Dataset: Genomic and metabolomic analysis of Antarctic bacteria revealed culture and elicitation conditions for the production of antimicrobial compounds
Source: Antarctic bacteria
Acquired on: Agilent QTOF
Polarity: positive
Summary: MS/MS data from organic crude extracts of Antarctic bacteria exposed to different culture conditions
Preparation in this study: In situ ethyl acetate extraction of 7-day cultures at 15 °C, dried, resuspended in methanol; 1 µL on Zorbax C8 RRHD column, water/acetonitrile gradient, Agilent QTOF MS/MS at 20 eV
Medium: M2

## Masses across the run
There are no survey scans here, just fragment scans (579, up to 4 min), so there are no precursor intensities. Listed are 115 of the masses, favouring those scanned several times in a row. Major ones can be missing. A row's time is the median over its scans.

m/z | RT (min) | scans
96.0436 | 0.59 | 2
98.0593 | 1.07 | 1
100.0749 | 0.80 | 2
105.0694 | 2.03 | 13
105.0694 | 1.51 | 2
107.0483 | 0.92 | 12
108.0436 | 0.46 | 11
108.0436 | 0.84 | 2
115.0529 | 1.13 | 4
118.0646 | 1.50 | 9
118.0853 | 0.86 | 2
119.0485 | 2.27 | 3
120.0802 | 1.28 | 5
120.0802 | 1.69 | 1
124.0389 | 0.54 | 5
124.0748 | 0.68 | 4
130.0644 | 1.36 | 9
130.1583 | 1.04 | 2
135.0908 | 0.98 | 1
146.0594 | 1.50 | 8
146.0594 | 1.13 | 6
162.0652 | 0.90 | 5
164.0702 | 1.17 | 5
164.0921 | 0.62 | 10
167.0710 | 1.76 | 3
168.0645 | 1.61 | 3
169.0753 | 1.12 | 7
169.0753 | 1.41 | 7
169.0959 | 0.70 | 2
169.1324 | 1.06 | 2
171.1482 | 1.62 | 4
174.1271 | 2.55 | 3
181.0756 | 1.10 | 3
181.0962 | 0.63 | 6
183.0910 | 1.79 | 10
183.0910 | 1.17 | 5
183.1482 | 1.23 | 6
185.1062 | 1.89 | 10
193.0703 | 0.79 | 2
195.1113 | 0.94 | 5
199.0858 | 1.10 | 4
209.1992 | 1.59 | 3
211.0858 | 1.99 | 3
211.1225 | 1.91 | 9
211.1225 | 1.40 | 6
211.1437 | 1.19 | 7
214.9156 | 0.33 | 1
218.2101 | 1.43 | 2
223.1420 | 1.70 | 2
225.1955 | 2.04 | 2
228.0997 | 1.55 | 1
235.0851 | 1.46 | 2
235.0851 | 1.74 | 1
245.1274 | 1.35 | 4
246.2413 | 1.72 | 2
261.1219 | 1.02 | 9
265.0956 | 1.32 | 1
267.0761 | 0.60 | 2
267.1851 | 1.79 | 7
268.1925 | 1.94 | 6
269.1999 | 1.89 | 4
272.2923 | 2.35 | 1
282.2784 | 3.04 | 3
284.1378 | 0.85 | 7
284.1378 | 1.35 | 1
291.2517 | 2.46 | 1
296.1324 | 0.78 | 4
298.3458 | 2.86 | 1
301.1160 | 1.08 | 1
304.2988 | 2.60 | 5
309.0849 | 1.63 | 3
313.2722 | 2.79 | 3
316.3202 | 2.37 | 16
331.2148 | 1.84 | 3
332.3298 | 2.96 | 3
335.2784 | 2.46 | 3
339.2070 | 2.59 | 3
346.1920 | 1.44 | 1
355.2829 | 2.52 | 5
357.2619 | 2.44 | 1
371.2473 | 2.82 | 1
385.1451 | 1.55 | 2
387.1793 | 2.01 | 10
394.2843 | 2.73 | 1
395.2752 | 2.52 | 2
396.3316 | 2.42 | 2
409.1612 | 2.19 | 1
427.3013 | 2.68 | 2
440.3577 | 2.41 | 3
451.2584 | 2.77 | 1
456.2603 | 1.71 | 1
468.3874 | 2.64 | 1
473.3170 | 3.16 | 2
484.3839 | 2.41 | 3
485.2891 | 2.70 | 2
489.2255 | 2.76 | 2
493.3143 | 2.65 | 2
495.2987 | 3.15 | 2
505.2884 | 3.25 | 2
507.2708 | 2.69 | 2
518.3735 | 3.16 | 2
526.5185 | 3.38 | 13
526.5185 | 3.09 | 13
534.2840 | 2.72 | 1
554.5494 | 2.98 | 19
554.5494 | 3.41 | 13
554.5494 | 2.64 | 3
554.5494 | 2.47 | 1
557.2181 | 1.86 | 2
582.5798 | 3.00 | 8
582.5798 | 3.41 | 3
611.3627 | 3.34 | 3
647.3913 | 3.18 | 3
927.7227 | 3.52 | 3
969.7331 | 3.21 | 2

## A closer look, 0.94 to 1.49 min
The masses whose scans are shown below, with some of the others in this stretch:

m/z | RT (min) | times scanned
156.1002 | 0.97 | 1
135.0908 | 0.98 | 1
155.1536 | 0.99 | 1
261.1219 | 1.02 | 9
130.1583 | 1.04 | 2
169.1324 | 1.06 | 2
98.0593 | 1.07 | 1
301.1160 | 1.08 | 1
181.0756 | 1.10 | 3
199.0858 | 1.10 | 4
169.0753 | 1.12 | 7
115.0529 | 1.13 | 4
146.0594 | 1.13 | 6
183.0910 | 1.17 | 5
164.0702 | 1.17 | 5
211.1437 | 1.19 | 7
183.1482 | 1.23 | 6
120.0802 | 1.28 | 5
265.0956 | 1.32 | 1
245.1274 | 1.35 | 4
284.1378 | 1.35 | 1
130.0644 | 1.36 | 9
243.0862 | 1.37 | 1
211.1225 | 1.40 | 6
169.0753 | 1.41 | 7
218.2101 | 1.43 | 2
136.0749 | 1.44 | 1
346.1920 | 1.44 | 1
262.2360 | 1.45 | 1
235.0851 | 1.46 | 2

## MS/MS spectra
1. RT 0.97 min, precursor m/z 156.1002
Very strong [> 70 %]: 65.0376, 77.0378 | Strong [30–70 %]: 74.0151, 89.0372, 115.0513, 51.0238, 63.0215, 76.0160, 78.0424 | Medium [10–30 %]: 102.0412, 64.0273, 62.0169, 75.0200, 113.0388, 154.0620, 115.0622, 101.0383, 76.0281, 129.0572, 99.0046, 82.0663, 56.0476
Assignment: C8H14NO2+; most likely C8H13NO2 as [M+H]+. No structure assigned. A better scan would help confirm this. Confidence 0.81.
Fragment ions:
  51.0238 = C4H3+
  63.0215 = C5H3+
  65.0376 = C5H5+ (C3H9NO2 lost)
  77.0378 = C6H5+
  82.0663 = C5H8N+ (C3H6O2 lost)
  89.0372 = C7H5+

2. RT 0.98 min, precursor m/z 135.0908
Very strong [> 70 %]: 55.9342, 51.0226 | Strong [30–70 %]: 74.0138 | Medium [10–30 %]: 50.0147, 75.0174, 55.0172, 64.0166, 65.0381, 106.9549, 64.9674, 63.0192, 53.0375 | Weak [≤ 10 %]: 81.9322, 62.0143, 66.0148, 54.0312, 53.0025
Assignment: C8H11N2+; most likely C8H10N2 as [M+H]+. No structure assigned. A better scan would help confirm this. Confidence 0.75.
Fragment ions:
  51.0226 = C4H3+ (C4H8N2 lost)
  53.0375 = C4H5+ (C4H6N2 lost)
  64.0166 = C4H2N+ (C4H9N lost)
  65.0381 = C5H5+ (C3H6N2 lost)

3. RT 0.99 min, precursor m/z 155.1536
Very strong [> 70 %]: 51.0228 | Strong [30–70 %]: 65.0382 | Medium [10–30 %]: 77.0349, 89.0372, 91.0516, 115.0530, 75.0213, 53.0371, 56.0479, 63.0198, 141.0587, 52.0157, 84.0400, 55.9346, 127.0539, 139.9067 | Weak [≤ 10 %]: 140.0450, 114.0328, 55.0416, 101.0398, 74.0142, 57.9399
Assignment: Ion formula C9H19N2+; adduct and structure open. A better scan would help confirm this. Some main peaks are unassigned, so the spectrum may be mixed.

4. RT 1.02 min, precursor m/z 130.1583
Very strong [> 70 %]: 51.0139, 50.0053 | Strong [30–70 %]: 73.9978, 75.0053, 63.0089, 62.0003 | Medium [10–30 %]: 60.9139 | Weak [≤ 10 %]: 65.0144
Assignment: Best ion formula, uncertain: C8H20N+. Some main peaks are unassigned, so the spectrum may be mixed.

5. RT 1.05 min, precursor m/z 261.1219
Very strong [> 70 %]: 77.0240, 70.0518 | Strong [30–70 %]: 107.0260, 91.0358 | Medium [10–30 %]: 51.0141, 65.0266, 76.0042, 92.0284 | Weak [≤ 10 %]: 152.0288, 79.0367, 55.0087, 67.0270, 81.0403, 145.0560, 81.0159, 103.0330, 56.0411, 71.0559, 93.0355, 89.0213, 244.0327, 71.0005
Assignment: Ion formula C14H17N2O3+; adduct and structure open. A better scan would help confirm this. Confidence 0.98.
Fragment ions:
  76.0042 = CH2NO3+
  77.0240 = C2H5O3+

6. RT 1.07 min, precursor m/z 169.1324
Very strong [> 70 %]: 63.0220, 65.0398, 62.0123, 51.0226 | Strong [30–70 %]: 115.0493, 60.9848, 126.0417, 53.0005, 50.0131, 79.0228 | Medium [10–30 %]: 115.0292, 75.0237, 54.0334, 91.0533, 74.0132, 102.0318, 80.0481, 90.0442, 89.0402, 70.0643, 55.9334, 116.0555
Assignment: Ion formula C9H17N2O+; adduct and structure open. Another ion of the same compound would help confirm this. Some main peaks are unassigned, so the spectrum may be mixed.

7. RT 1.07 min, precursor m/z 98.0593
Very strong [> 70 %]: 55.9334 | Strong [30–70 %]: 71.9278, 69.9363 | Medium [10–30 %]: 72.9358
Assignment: Reads as inorganic or metal-containing ion. Confidence 0.80.

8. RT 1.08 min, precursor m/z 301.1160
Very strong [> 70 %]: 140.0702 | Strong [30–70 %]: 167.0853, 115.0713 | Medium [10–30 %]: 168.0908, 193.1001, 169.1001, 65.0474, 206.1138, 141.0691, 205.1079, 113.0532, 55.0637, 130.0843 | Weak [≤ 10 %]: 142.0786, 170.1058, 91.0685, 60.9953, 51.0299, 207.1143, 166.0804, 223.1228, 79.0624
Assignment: Ion formula C16H17N2O4+; adduct and structure open. Confidence 0.97. Likely class: Harmala alkaloids. A better scan would help confirm this.
Fragment ions:
  130.0843 = C6H12NO2+
  140.0702 = C7H10NO2+
  141.0691 = C11H9+
  167.0853 = C13H11+
  169.1001 = C13H13+
  193.1001 = C15H13+
  223.1228 = C15H15N2+ (CH2O4 lost)

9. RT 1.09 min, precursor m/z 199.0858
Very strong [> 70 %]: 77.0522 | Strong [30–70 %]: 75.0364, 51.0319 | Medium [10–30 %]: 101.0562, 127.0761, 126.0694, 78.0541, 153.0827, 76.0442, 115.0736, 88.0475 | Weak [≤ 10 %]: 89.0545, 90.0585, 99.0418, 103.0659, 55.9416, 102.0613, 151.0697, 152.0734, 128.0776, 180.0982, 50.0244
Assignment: Ion formula C12H11N2O+; adduct and structure open. A better scan would help confirm this. Some main peaks are unassigned, so the spectrum may be mixed.

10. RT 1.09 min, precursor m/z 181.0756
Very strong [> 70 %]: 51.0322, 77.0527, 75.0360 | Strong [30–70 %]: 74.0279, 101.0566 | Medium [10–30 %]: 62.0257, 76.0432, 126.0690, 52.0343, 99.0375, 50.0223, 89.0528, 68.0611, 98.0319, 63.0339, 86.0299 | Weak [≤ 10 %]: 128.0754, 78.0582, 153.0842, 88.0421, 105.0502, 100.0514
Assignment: Ion formula C12H9N2+; adduct and structure open. A better scan would help confirm this. Some main peaks are unassigned, so the spectrum may be mixed.

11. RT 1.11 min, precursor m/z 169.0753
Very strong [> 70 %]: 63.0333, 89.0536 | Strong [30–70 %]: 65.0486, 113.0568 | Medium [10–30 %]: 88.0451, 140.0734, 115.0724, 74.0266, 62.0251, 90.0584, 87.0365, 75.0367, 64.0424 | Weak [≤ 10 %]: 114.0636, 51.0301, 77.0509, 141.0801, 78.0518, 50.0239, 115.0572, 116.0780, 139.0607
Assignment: Ion formula C11H9N2+; adduct and structure open. A better scan would help confirm this. Some main peaks are unassigned, so the spectrum may be mixed.

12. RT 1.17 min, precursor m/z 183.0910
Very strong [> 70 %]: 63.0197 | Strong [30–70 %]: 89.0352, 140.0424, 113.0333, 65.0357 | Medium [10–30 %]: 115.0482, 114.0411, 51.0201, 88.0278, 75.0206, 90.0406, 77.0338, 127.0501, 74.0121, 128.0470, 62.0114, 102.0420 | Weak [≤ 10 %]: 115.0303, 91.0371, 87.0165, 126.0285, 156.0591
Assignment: Ion formula C12H11N2+; adduct and structure open. A better scan would help confirm this. Some main peaks are unassigned, so the spectrum may be mixed.

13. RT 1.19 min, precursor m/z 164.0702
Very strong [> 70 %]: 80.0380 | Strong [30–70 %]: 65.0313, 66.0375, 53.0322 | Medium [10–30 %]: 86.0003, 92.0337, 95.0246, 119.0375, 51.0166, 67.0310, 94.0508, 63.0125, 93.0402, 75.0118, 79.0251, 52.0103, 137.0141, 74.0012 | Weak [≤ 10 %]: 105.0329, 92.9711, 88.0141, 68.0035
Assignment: Best ion formula, uncertain: C9H10NO2+. A better scan would help confirm this. Some main peaks are unassigned, so the spectrum may be mixed.

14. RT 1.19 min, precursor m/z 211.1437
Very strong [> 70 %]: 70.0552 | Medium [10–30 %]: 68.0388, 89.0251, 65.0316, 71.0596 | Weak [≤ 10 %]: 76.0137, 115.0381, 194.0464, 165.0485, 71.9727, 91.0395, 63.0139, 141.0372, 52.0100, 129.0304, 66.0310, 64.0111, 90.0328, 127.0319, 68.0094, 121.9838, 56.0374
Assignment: Best ion formula, uncertain: C11H19N2O2+. A better scan would help confirm this. Some main peaks are unassigned, so the spectrum may be mixed.

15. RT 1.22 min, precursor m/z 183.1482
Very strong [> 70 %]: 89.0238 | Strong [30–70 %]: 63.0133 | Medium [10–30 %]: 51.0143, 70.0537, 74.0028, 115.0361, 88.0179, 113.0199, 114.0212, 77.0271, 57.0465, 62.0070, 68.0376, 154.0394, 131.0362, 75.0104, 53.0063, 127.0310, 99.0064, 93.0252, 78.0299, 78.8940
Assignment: Best ion formula, uncertain: C10H19N2O+. A better scan would help confirm this. Some main peaks are unassigned, so the spectrum may be mixed.

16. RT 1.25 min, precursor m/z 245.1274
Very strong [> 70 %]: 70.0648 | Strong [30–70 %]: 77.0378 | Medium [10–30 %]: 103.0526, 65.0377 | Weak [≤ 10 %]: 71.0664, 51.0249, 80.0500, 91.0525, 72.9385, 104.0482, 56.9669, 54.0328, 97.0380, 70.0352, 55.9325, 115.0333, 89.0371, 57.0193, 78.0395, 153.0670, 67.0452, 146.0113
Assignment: Tentatively cyclo(L-Phe-D-Pro), O=C1NC(Cc2ccccc2)C(=O)N2CCCC12 or a related isomer (C14H16N2O2, [M+H]+). Confidence 0.69.
Fragment ions:
  65.0377 = C5H5+
  70.0648 = C4H8N+
  77.0378 = C6H5+
  80.0500 = C5H6N+
  91.0525 = C7H7+
  103.0526 = C8H7+
  104.0482 = C7H6N+

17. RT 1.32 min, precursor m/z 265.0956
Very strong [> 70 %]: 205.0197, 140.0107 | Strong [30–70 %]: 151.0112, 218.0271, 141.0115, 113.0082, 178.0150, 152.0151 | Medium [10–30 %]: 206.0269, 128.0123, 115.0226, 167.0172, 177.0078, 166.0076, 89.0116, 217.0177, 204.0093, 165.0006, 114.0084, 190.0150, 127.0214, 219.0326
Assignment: Best ion formula, uncertain: C16H13N2O2+. A better scan would help confirm this. Some main peaks are unassigned, so the spectrum may be mixed.

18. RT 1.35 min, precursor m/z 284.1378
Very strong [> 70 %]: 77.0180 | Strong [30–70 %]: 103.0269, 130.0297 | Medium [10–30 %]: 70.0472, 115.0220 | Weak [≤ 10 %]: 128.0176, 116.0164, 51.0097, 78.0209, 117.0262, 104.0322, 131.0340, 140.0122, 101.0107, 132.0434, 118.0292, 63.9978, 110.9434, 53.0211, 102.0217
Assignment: Ion formula C16H18N3O2+; adduct and structure open. A better scan would help confirm this. Some main peaks are unassigned, so the spectrum may be mixed.

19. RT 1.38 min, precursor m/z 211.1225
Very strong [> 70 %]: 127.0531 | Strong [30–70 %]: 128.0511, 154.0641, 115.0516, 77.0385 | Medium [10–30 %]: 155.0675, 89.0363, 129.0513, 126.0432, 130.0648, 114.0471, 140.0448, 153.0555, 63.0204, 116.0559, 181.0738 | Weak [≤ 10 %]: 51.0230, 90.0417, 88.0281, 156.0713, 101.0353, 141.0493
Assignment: C14H15N2+; most likely C14H14N2 as [M+H]+. No structure assigned. A better scan would help confirm this. Confidence 0.72.
Fragment ions:
  51.0230 = C4H3+
  77.0385 = C6H5+
  127.0531 = C10H7+ (C4H8N2 lost)
  130.0648 = C9H8N+ (C5H7N lost)
  154.0641 = C11H8N+ (C3H7N lost)
  181.0738 = C12H9N2+ (C2H6 lost)

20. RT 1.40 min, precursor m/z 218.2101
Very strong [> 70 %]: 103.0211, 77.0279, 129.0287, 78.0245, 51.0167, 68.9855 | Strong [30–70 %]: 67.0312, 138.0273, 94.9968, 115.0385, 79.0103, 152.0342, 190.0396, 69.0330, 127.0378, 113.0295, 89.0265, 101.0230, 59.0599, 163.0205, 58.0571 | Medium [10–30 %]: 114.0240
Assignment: Best ion formula, uncertain: C12H28NO2+. A better scan would help confirm this. Some main peaks are unassigned, so the spectrum may be mixed.

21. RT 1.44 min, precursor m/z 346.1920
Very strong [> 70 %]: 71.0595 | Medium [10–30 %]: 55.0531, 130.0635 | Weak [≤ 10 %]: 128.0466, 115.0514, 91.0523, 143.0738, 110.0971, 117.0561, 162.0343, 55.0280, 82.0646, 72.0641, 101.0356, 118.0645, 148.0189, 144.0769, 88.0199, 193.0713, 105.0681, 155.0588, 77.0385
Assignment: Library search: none. No confident formula. Low-mass fragments fit 110.0971 C7H12N+, 71.0595 C3H7N2+, 55.0531 C4H7+.

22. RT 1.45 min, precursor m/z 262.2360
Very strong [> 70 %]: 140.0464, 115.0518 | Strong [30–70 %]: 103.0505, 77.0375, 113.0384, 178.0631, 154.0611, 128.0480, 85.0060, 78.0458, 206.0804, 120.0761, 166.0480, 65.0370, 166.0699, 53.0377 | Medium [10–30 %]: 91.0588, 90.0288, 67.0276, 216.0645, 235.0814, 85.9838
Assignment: Best ion formula, uncertain: C14H32NO3+. A better scan would help confirm this. Some main peaks are unassigned, so the spectrum may be mixed.

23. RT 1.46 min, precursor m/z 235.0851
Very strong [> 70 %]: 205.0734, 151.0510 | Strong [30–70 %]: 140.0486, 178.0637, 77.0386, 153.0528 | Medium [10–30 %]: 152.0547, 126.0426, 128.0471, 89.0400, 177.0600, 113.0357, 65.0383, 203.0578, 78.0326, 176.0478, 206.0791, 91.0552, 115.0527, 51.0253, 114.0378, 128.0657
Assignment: C15H11N2O+; most likely C15H10N2O as [M+H]+. No structure assigned. Confidence 0.79.
Fragment ions:
  65.0383 = C5H5+
  77.0386 = C6H5+
  78.0326 = C5H4N+
  91.0552 = C7H7+
  115.0527 = C9H7+
  140.0486 = C10H6N+ (C5H5NO lost)
  178.0637 = C13H8N+ (C2H3NO lost)
  205.0734 = C14H9N2+ (CH2O lost)

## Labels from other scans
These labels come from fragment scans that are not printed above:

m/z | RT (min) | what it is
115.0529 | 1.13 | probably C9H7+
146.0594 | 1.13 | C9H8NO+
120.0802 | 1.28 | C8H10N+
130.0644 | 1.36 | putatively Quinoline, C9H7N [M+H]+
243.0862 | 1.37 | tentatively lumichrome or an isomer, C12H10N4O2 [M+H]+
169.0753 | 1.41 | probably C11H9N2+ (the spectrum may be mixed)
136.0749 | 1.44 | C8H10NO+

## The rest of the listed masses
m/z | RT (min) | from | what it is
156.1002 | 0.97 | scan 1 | probably C8H13NO2 [M+H]+
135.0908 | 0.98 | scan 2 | probably C8H10N2 [M+H]+
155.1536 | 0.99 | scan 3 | probably C9H19N2+ (the spectrum may be mixed)
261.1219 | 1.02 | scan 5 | probably C14H17N2O3+
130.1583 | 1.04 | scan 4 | tentatively C8H20N+ (the spectrum may be mixed)
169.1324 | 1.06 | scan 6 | probably C9H17N2O+ (the spectrum may be mixed)
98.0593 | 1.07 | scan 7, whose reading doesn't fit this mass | unknown
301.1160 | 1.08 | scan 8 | probably C16H17N2O4+
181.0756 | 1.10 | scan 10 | probably C12H9N2+ (the spectrum may be mixed)
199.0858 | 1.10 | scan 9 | probably C12H11N2O+ (the spectrum may be mixed)
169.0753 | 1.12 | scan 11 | probably C11H9N2+ (the spectrum may be mixed)
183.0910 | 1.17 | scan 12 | probably C12H11N2+ (the spectrum may be mixed)
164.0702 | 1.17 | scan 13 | tentatively C9H10NO2+ (the spectrum may be mixed)
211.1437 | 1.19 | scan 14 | tentatively C11H19N2O2+ (the spectrum may be mixed)
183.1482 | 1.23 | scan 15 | tentatively C10H19N2O+ (the spectrum may be mixed)
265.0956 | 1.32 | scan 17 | tentatively C16H13N2O2+ (the spectrum may be mixed)
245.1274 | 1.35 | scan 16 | tentatively cyclo(L-Phe-D-Pro) or an isomer, C14H16N2O2 [M+H]+
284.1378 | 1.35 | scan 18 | probably C16H18N3O2+ (the spectrum may be mixed)
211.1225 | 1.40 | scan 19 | probably C14H14N2 [M+H]+
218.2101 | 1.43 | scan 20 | tentatively C12H28NO2+ (the spectrum may be mixed)
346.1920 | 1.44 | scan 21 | unknown
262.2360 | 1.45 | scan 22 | tentatively C14H32NO3+ (the spectrum may be mixed)
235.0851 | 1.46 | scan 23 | probably C15H10N2O [M+H]+